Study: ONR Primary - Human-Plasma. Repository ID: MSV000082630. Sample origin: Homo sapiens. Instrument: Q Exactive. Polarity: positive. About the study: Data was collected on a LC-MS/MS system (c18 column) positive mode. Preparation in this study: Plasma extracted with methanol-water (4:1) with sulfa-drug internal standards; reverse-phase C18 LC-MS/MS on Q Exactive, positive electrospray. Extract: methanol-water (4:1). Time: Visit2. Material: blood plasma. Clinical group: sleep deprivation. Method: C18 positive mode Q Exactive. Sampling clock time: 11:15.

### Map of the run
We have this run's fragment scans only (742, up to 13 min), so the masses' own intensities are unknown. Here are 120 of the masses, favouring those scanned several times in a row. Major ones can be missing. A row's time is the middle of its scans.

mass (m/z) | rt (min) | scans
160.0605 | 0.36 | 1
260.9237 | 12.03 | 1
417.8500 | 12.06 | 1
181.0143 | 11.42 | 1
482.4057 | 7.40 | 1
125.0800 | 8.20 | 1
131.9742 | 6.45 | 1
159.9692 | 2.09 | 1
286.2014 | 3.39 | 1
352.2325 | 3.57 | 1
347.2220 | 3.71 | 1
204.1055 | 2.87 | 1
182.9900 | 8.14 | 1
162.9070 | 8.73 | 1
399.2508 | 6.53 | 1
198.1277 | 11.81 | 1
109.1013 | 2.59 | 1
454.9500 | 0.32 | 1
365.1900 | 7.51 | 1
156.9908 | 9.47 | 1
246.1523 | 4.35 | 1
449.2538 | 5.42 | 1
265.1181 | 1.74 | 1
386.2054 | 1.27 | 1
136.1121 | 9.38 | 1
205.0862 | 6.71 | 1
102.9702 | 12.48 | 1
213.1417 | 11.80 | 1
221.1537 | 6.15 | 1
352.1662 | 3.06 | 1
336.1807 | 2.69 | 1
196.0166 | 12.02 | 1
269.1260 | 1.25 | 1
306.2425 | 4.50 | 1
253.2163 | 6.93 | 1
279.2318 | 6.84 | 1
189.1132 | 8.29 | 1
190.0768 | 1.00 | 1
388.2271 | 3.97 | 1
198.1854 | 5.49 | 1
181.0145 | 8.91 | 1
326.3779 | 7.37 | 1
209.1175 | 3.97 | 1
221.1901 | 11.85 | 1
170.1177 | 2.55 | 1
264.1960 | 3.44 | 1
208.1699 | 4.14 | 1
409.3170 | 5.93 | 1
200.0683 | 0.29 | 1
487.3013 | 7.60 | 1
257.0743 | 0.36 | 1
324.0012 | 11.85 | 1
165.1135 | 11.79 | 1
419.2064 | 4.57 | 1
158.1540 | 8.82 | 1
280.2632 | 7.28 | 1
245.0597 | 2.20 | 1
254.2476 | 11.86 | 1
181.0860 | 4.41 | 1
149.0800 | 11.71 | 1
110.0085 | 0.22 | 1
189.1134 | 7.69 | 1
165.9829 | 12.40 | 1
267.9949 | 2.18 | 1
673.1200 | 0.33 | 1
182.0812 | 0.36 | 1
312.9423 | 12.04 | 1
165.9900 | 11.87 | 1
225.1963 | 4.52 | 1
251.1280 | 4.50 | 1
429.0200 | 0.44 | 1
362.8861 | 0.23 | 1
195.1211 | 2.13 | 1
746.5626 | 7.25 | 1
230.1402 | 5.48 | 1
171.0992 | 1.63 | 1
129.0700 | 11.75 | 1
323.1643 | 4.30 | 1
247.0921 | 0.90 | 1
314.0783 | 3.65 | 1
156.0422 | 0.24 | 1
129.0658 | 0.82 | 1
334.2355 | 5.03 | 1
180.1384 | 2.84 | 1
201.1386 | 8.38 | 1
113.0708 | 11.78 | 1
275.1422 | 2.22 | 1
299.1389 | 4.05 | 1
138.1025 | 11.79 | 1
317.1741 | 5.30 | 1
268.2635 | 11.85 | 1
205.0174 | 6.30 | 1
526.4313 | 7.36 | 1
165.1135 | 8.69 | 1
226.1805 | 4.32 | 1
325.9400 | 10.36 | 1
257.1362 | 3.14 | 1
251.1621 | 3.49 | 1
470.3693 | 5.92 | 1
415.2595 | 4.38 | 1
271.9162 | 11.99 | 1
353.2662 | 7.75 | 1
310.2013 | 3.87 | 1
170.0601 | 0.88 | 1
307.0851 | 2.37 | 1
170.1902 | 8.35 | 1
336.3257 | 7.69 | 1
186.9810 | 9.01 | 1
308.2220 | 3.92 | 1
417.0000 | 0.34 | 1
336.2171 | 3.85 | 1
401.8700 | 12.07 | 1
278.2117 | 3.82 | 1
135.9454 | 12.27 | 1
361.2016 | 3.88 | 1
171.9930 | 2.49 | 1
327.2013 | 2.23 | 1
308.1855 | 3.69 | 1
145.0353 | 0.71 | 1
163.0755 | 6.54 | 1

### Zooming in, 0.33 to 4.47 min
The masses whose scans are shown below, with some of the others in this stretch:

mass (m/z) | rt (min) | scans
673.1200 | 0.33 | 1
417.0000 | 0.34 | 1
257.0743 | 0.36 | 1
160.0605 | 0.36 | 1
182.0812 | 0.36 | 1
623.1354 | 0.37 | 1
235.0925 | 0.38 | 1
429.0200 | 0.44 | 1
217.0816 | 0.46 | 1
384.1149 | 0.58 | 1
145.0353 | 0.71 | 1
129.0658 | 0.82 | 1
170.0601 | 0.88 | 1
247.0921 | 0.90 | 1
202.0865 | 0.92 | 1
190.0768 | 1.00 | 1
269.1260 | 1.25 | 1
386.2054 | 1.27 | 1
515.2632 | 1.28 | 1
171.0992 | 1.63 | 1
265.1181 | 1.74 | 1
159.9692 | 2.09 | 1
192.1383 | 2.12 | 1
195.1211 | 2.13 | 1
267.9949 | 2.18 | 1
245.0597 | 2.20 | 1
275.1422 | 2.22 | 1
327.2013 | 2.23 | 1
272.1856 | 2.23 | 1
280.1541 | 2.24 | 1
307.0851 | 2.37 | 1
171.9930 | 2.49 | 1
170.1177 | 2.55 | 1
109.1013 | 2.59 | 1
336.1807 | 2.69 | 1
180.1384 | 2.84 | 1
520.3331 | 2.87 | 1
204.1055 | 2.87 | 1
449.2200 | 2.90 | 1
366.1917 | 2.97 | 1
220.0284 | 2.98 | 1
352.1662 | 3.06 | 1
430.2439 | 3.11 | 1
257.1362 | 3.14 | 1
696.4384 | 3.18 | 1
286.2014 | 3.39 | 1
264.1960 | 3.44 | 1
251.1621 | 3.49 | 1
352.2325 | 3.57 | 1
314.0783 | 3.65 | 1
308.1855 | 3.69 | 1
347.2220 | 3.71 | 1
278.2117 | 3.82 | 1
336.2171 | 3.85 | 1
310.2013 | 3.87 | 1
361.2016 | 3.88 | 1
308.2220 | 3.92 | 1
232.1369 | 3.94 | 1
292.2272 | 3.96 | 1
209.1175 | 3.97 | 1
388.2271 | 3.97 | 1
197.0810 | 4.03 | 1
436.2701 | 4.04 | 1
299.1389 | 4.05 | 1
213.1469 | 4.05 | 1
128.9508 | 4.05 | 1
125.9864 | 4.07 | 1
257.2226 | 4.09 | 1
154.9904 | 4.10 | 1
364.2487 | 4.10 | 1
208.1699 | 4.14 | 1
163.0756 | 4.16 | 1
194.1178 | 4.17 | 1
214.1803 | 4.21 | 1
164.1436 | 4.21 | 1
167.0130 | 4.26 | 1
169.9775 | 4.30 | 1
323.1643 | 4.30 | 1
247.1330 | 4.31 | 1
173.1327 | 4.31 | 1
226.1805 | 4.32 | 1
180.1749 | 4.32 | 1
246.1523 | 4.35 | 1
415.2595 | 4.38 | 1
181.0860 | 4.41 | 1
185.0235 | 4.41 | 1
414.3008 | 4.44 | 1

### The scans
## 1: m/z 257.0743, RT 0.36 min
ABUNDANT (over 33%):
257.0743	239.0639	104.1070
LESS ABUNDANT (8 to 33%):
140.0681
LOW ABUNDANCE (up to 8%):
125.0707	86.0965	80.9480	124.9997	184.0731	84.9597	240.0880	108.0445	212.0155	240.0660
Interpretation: Tentative composition C8H14N2NaO6+.
Structure candidates for C8H14N2O6 [M+Na]+, most likely first:
43% Ethylenediaminetriacetic acid, O=C(O)CNCCN(CC(=O)O)CC(=O)O
57% not listed
Fragment ions:
86.0965 C5H12N+
104.1070 C5H14NO+
108.0445 C6H6NO+
125.0707 C6H9N2O+
140.0681 C5H11NNaO2+
239.0639 C8H12N2NaO5+
257.0743 C8H14N2NaO6+ (precursor)

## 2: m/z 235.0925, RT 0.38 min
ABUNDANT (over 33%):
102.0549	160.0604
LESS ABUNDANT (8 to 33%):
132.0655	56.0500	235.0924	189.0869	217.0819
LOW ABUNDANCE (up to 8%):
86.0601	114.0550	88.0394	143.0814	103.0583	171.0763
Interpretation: [M+H]+ of C8H14N2O6, probably Ethylenediaminetriacetic acid, O=C(O)CNCCN(CC(=O)O)CC(=O)O. Likely class: Carboxylic acids and derivatives.
Structure candidates for C8H14N2O6 [M+H]+, most likely first:
71% Ethylenediaminetriacetic acid, O=C(O)CNCCN(CC(=O)O)CC(=O)O
29% not listed
Fragment ions:
56.0500 C3H6N+
86.0601 C4H8NO+
102.0549 C4H8NO2+ (piece *CCNCC(=O)O)
114.0550 C5H8NO2+
132.0655 C5H10NO3+
160.0604 C6H10NO4+ (piece *CCN(CC(=O)O)CC(=O)O)
189.0869 C7H13N2O4+
217.0819 C8H13N2O5+
235.0924 C8H15N2O6+ (precursor)

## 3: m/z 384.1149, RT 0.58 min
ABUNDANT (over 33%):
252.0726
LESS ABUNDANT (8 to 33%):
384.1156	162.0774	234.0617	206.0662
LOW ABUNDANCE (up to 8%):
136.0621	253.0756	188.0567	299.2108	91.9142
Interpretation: C14H17N5O8, seen as [M+H]+. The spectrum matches S-N6-succinyladenosine, O=C(O)CC(Nc1ncnc2c1ncn2C1OC(CO)C(O)C1O)C(=O)O (MSI level 2).
Fragment ions:
136.0621 C5H6N5+ protonated adenine
162.0774 C7H8N5+
188.0567 C8H6N5O+
206.0662 C7H12NO6+
252.0726 C9H10N5O4+ (piece *n1cnc2c(NC(CC(=O)O)C(=O)O)ncnc21)
384.1156 C14H18N5O8+ (precursor)

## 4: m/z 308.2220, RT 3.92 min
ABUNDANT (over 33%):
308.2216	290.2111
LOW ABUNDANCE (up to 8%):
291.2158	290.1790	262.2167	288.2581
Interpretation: The ion is C18H30NO3+. This scan alone may not settle the call.
Structure candidates for C18H29NO3 [M+H]+, most likely first:
14% O=C(O)CC1(CN2CC3(CCCCC3)CC2=O)CCCCC1
86% not listed
Fragment ions:
290.2111 C18H28NO2+
308.2216 C18H30NO3+ (precursor)

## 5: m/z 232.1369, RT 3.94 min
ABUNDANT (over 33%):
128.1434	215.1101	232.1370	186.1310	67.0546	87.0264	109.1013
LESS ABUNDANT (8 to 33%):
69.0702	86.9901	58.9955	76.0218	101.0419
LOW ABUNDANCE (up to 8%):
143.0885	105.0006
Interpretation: [M+H]+ of C11H21NO2S, probably 2-heptyl-1,3-thiazolidine-4-carboxylic acid, CCCCCCCC1NC(C(=O)O)CS1. Likely class: Carboxylic acids and derivatives.
Structure candidates for C11H21NO2S [M+H]+, most likely first:
71% 2-heptyl-1,3-thiazolidine-4-carboxylic acid, CCCCCCCC1NC(C(=O)O)CS1
3% 2-heptan-3-yl-1,3-thiazolidine-4-carboxylic acid, CCCCC(CC)C1NC(C(=O)O)CS1
26% not listed
Fragment ions:
58.9955 C2H3S+
67.0546 C5H7+
69.0702 C5H9+
76.0218 C2H6NS+
86.9901 C3H3OS+
87.0264 C4H7S+
101.0419 C5H9S+
105.0006 C3H5O2S+
109.1013 C8H13+
128.1434 C8H18N+
143.0885 C8H15S+
186.1310 C10H20NS+
215.1101 C11H19O2S+
232.1370 C11H22NO2S+ (precursor)

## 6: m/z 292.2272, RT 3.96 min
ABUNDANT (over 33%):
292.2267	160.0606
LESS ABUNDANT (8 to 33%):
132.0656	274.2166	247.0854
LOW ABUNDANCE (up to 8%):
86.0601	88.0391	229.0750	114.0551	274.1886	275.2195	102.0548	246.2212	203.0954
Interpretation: Tentative composition C18H30NO2+.

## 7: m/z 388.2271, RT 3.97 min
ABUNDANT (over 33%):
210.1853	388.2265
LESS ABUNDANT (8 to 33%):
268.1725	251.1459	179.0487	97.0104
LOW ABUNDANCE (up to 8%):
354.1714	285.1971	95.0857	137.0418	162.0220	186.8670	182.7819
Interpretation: Tentative formulas, best first: C18H34N3O4S+, score 0.41. Small ions: 95.0857 C7H11+.

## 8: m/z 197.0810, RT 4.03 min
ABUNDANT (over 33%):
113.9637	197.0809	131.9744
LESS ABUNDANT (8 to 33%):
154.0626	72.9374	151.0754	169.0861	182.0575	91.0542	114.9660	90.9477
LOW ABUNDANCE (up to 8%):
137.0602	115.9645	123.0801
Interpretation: C10H13O4+; most likely C10H12O4 as [M+H]+. No structure assigned. Some main peaks are unassigned, so the spectrum may be mixed.

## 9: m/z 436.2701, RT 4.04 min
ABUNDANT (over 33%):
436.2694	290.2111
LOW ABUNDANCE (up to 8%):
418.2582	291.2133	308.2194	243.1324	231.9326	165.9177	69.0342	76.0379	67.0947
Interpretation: C24H38NO6+; most likely C24H37NO6 as [M+H]+. No structure assigned.
Fragment ions:
290.2111 C18H28NO2+
418.2582 C24H36NO5+
436.2694 C24H38NO6+ (precursor)

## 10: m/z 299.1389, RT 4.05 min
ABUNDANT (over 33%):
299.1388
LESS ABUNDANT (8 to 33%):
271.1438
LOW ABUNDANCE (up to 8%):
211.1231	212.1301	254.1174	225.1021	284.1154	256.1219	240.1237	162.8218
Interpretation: C17H19N2O3+; most likely C17H18N2O3 as [M+H]+. No structure assigned. This scan alone may not settle the call.
Fragment ions:
211.1231 C14H15N2+
212.1301 C14H16N2+•
225.1021 C14H13N2O+
254.1174 C16H16NO2+
271.1438 C16H19N2O2+
299.1388 C17H19N2O3+ (precursor)

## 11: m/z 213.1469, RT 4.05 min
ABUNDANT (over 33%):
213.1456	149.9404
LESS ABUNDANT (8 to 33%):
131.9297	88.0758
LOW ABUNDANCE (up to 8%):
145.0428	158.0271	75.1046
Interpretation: Likely inorganic or metal-containing ion. This scan alone may not settle the call.

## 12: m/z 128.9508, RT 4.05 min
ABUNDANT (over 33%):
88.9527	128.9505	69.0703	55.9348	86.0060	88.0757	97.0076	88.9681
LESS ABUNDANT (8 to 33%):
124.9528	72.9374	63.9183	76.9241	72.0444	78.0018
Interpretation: Likely inorganic or metal-containing ion. This scan alone may not settle the call.

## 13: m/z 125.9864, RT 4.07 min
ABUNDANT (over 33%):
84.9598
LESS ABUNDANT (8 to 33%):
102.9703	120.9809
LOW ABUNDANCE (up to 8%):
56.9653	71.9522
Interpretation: Likely calcium adduct ion: CaC3H4NO2+.

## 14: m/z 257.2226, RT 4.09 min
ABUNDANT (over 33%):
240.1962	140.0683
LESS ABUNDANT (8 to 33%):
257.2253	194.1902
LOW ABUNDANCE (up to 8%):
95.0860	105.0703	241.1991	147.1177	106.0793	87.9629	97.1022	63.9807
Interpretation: Tentative composition C14H29N2O2+.
Fragment ions:
95.0860 C7H11+
97.1022 C7H13+
105.0703 C8H9+
147.1177 C11H15+
194.1902 C13H24N+
240.1962 C14H26NO2+
257.2253 C14H29N2O2+ (precursor)

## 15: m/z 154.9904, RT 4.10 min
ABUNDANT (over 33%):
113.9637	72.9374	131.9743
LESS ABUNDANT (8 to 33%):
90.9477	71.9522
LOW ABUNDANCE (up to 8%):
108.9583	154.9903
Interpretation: Likely inorganic or metal-containing ion.

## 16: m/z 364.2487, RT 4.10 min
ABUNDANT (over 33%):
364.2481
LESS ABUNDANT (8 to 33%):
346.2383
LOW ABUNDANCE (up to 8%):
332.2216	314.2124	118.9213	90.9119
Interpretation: The ion is C21H34NO4+.
Structure candidates for C21H33NO4 [M+H]+, most likely first:
8% Cardiopetalidine, CCN1CC2(C)CCC(O)C34C5CC6CCC(O)(C5C6O)C(O)(CC23)C14
7% CCN1CC2(C)CCC(O)C34C1C(CC23)C1(O)CC2(OC)CC4C21CO
6% CCN1CC2CCC(O)C34C2CC(C13)C1(O)CC(OC)C2CC4C1C2O (in silico)
79% not listed
Fragment ions:
314.2124 C20H28NO2+
332.2216 C20H30NO3+
346.2383 C21H32NO3+
364.2481 C21H34NO4+ (precursor)

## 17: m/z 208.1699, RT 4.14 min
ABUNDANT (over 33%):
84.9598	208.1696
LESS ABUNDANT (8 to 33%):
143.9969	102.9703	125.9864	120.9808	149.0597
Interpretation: Tentative composition C13H22NO+. This scan alone may not settle the call. Some main peaks are unassigned, so the spectrum may be mixed.

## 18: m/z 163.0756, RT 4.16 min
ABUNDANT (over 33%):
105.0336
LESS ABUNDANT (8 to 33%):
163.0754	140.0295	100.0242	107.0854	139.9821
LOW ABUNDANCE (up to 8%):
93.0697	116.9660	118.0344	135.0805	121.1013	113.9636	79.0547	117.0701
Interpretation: The ion is C10H11O2+.
Structure candidates, most likely first:
5% 3-hydroxypropyl benzoate, O=C(OCCCO)c1ccccc1 as [M+H-H2O]+
5% Benzoylacetone, CC(=O)CC(=O)c1ccccc1 as [M+H]+
4% Allyl benzoate, C=CCOC(=O)c1ccccc1 as [M+H]+
86% not listed
Fragment ions:
93.0697 C7H9+
105.0336 C7H5O+
107.0854 C8H11+
163.0754 C10H11O2+ (precursor)

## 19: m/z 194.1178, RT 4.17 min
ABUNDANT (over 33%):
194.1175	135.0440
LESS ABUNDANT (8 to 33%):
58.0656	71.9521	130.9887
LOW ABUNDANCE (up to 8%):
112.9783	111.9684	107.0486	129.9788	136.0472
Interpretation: C11H16NO2+; most likely C11H16NO2 as [M]+. No structure assigned.
Structure candidates for C11H16NO2 [M]+, most likely first:
48% (4-carboxyphenyl)methyl-trimethylazanium, C[N+](C)(C)Cc1ccc(C(=O)O)cc1
3% (3-carboxyphenyl)methyl-trimethylazanium, C[N+](C)(C)Cc1cccc(C(=O)O)c1
49% not listed
Fragment ions:
58.0656 C3H8N+
107.0486 C7H7O+
135.0440 C8H7O2+
194.1175 C11H16NO2+ (precursor)

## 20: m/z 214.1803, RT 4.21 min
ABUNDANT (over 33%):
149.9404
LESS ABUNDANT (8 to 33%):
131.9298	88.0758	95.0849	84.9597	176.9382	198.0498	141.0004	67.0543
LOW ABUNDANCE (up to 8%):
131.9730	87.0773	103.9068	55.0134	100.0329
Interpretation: Tentative composition C12H24NO2+. The call may need more than this one scan. Some main peaks are unassigned, so the spectrum may be mixed.

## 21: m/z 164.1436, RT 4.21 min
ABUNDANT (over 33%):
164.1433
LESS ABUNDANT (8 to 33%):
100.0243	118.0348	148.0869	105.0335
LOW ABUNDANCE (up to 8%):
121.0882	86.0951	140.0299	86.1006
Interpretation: Tentative composition C11H18N+. Another ion of the same compound would help confirm this.

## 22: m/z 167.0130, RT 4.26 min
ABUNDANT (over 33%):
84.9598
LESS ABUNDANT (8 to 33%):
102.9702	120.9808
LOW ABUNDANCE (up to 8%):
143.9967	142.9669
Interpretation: Likely inorganic or metal-containing ion.

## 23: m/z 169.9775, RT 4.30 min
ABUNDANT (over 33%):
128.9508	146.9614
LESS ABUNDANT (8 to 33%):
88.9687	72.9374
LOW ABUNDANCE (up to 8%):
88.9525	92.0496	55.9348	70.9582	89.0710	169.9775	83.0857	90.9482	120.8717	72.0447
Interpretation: Likely inorganic or metal-containing ion.

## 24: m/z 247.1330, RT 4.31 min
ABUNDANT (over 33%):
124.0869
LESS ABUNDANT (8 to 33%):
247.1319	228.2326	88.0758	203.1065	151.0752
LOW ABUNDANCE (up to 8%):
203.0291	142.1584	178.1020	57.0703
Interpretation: The ion is C15H19O3+.

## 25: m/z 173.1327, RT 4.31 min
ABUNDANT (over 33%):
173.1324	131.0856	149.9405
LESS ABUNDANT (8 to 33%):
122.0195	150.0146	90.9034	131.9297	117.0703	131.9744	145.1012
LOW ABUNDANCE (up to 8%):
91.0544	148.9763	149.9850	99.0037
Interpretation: The ion is C13H17+.

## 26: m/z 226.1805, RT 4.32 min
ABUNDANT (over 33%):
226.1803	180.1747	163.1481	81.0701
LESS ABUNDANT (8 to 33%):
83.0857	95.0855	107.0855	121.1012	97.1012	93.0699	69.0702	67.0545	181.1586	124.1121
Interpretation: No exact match. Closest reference: FA 13:1;O2 ([M+H-H2O]+ 227.1642), shifted by -0.9840 (+HN -O). That gives C13H24NO2+. Suggests O replaced by NH (such as acid to amide). The scaffold is a hypothesis.
Fragment ions:
67.0545 C5H7+
69.0702 C5H9+
81.0701 C6H9+
83.0857 C6H11+
93.0699 C7H9+
95.0855 C7H11+
97.1012 C7H13+
107.0855 C8H11+
121.1012 C9H13+
124.1121 C8H14N+
163.1481 C12H19+
180.1747 C12H22N+
181.1586 C12H21O+
226.1803 C13H24NO2+ (precursor)

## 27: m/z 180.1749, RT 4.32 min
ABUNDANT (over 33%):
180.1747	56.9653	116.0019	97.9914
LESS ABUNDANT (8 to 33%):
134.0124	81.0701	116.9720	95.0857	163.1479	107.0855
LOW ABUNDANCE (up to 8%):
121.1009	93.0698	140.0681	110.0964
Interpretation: The ion is C12H22N+. May be an in-source fragment. Some main peaks are unassigned, so the spectrum may be mixed.

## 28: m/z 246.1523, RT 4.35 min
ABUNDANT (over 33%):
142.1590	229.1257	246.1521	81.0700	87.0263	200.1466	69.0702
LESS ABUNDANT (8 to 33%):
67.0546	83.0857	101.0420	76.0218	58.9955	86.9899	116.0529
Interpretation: [M+H]+ of C12H23NO2S, probably 2-octyl-1,3-thiazolidine-4-carboxylic acid, CCCCCCCCC1NC(C(=O)O)CS1.
Structure candidates for C12H23NO2S [M+H]+, most likely first:
70% 2-octyl-1,3-thiazolidine-4-carboxylic acid, CCCCCCCCC1NC(C(=O)O)CS1
30% not listed
Fragment ions:
58.9955 C2H3S+
67.0546 C5H7+
69.0702 C5H9+
76.0218 C2H6NS+
81.0700 C6H9+
83.0857 C6H11+
86.9899 C3H3OS+
87.0263 C4H7S+
101.0420 C5H9S+
116.0529 C5H10NS+
142.1590 C9H20N+
200.1466 C11H22NS+
229.1257 C12H21O2S+
246.1521 C12H24NO2S+ (precursor)

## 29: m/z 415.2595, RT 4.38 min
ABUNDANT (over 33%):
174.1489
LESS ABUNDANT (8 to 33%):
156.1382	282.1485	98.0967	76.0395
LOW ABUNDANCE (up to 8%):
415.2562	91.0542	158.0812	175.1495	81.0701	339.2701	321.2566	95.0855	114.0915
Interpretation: Tentative composition C24H35N2O4+. This scan alone may not settle the call.
Fragment ions:
76.0395 C2H6NO2+
81.0701 C6H9+
91.0542 C7H7+
95.0855 C7H11+
98.0967 C6H12N+
114.0915 C6H12NO+
156.1382 C9H18NO+
158.0812 C7H12NO3+
174.1489 C9H20NO2+
282.1485 C18H20NO2+
415.2562 C24H35N2O4+ (precursor)

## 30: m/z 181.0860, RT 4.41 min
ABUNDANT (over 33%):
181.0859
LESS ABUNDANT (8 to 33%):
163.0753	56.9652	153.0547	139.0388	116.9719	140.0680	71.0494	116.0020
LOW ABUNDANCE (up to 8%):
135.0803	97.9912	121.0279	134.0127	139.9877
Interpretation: C10H13O3+; most likely C10H12O3 as [M+H]+. No structure assigned.
Structure candidates for C10H12O3 [M+H]+, most likely first:
7% 1-(2,4-Dihydroxyphenyl)-1-butanone, CCCC(=O)c1ccc(O)cc1O
5% 4-hydroxy-6-[(E)-pent-1-enyl]pyran-2-one, CCCC=Cc1cc(O)cc(=O)o1
88% not listed
Fragment ions:
71.0494 C4H7O+
121.0279 C7H5O2+
135.0803 C9H11O+
139.0388 C7H7O3+
153.0547 C8H9O3+
163.0753 C10H11O2+
181.0859 C10H13O3+ (precursor)

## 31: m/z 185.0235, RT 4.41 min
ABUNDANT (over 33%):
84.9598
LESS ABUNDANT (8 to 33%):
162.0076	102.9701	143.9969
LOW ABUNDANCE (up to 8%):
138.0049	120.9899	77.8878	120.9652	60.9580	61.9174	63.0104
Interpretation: Likely calcium adduct ion: CaC5H9N2O3+.

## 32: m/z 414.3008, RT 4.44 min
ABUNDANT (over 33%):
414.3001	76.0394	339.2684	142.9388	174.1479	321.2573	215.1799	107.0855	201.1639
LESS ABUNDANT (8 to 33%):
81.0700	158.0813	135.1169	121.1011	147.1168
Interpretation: Glycoursodeoxycholic acid, CC(CCC(=O)NCC(=O)O)C1CCC2C3C(O)CC4CC(O)CCC4(C)C3CCC12C or a close isomer (C26H43NO5, [M+H-2H2O]+). Likely class: Steroids and steroid derivatives.
Structure candidates for C26H43NO5 [M+H-2H2O]+, most likely first:
40% Glycoursodeoxycholic acid, CC(CCC(=O)NCC(=O)O)C1CCC2C3C(O)CC4CC(O)CCC4(C)C3CCC12C
3% glycodeoxycholic acid, CC(CCC(=O)NCC(=O)O)C1CCC2C3CCC4CC(O)CCC4(C)C3CC(O)C12C
3% Glycohyodeoxycholic acid, CC(CCC(=O)NCC(=O)O)C1CCC2C3CC(O)C4CC(O)CCC4(C)C3CCC12C
54% not listed
Fragment ions:
76.0394 C2H6NO2+
81.0700 C6H9+
107.0855 C8H11+
121.1011 C9H13+
135.1169 C10H15+
147.1168 C11H15+
158.0813 C7H12NO3+
174.1479 C9H20NO2+
201.1639 C15H21+
215.1799 C16H23+
321.2573 C24H33+
339.2684 C24H35O+
414.3001 C26H40NO3+ (precursor)

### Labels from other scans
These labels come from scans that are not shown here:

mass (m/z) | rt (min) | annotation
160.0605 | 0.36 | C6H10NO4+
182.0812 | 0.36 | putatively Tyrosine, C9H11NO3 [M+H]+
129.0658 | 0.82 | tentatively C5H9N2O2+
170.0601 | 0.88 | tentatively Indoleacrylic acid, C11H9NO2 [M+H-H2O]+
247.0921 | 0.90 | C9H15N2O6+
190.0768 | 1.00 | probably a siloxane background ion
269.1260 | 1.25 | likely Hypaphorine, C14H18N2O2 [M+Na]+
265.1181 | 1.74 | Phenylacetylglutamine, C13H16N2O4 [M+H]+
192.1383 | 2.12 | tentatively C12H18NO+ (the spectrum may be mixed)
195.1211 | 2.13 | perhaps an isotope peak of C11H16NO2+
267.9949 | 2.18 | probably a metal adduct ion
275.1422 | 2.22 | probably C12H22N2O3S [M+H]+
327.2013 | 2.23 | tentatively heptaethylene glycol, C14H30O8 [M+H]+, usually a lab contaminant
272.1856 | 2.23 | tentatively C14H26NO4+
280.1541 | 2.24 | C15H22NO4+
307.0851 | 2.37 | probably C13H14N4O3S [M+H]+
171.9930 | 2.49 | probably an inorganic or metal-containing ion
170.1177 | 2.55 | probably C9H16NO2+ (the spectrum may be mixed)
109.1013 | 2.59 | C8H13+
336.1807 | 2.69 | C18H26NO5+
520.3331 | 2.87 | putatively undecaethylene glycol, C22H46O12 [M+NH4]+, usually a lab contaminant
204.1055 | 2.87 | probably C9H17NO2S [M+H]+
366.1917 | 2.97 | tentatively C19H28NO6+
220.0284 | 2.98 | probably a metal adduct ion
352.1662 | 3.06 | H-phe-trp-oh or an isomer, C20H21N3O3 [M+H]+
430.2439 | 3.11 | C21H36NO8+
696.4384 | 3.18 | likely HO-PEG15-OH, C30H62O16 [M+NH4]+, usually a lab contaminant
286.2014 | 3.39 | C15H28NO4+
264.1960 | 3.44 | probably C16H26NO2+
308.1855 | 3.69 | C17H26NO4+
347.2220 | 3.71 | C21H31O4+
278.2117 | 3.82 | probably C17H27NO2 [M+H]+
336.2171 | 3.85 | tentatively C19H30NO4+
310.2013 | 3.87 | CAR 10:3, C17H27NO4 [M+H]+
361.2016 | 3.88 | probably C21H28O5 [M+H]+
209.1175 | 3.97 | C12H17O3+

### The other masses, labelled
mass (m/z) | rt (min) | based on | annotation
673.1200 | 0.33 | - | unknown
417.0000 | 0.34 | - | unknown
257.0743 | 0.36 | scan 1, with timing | probably [M+Na]+ of the molecule that gives 235.0925 (likely Ethylenediaminetriacetic acid)
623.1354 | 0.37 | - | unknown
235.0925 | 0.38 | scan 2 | likely Ethylenediaminetriacetic acid, C8H14N2O6 [M+H]+
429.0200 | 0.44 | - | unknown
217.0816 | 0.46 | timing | probably [M+H-H2O]+ of the molecule that gives 235.0925 (likely Ethylenediaminetriacetic acid)
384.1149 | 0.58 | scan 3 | putatively S-N6-succinyladenosine, C14H17N5O8 [M+H]+
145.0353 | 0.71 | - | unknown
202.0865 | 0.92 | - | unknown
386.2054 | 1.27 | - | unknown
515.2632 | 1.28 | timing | probably [2M+Na]+ of the molecule that gives 269.1260 (likely Hypaphorine)
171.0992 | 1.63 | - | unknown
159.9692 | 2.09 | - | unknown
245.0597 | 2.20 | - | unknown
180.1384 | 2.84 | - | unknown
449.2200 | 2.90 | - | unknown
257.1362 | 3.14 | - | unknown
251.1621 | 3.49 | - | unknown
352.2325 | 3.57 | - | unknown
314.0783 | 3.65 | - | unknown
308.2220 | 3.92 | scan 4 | probably C18H30NO3+
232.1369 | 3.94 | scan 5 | likely 2-heptyl-1,3-thiazolidine-4-carboxylic acid, C11H21NO2S [M+H]+
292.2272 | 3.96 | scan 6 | tentatively C18H30NO2+
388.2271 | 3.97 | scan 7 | unknown
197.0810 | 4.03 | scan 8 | probably C10H12O4 [M+H]+ (the spectrum may be mixed)
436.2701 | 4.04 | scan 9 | probably C24H37NO6 [M+H]+
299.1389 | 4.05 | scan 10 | probably C17H18N2O3 [M+H]+
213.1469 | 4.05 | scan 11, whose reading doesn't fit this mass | unknown
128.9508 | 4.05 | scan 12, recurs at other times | probably an inorganic or metal-containing ion (perhaps background, or a peak's tail)
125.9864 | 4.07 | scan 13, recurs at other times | probably a calcium adduct ion (perhaps background, or a peak's tail)
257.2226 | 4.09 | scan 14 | tentatively C14H29N2O2+
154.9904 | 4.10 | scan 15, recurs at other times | probably an inorganic or metal-containing ion (perhaps background, or a peak's tail)
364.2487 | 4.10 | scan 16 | C21H34NO4+
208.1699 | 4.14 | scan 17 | tentatively C13H22NO+ (the spectrum may be mixed)
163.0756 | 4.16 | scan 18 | C10H11O2+
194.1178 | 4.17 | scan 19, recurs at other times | probably C11H16NO2 [M]+ (perhaps background, or a peak's tail)
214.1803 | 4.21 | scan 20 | tentatively C12H24NO2+ (the spectrum may be mixed)
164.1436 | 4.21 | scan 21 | tentatively C11H18N+
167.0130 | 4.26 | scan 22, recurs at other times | probably an inorganic or metal-containing ion (perhaps background, or a peak's tail)
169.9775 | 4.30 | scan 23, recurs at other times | probably an inorganic or metal-containing ion (perhaps background, or a peak's tail)
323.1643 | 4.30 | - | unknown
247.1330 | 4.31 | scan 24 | probably C15H19O3+
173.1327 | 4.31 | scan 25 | probably C13H17+
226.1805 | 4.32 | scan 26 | C13H24NO2+
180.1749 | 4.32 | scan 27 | probably C12H22N+ (the spectrum may be mixed)
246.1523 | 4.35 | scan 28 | likely 2-octyl-1,3-thiazolidine-4-carboxylic acid, C12H23NO2S [M+H]+
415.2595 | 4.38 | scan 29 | tentatively C24H35N2O4+
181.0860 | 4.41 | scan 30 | probably C10H12O3 [M+H]+
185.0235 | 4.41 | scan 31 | probably a calcium adduct ion
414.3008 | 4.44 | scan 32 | Glycoursodeoxycholic acid or an isomer, C26H43NO5 [M+H-2H2O]+

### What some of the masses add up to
- At 0.38 min, 3 masses probably come from one molecule, likely Ethylenediaminetriacetic acid (C8H14N2O6): 235.0925 [M+H]+, 257.0743 [M+Na]+ and 217.0816 [M+H-H2O]+.
- At 1.25 min, 2 masses probably come from one molecule, likely Hypaphorine (C14H18N2O2): 269.1260 [M+Na]+ and 515.2632 [2M+Na]+.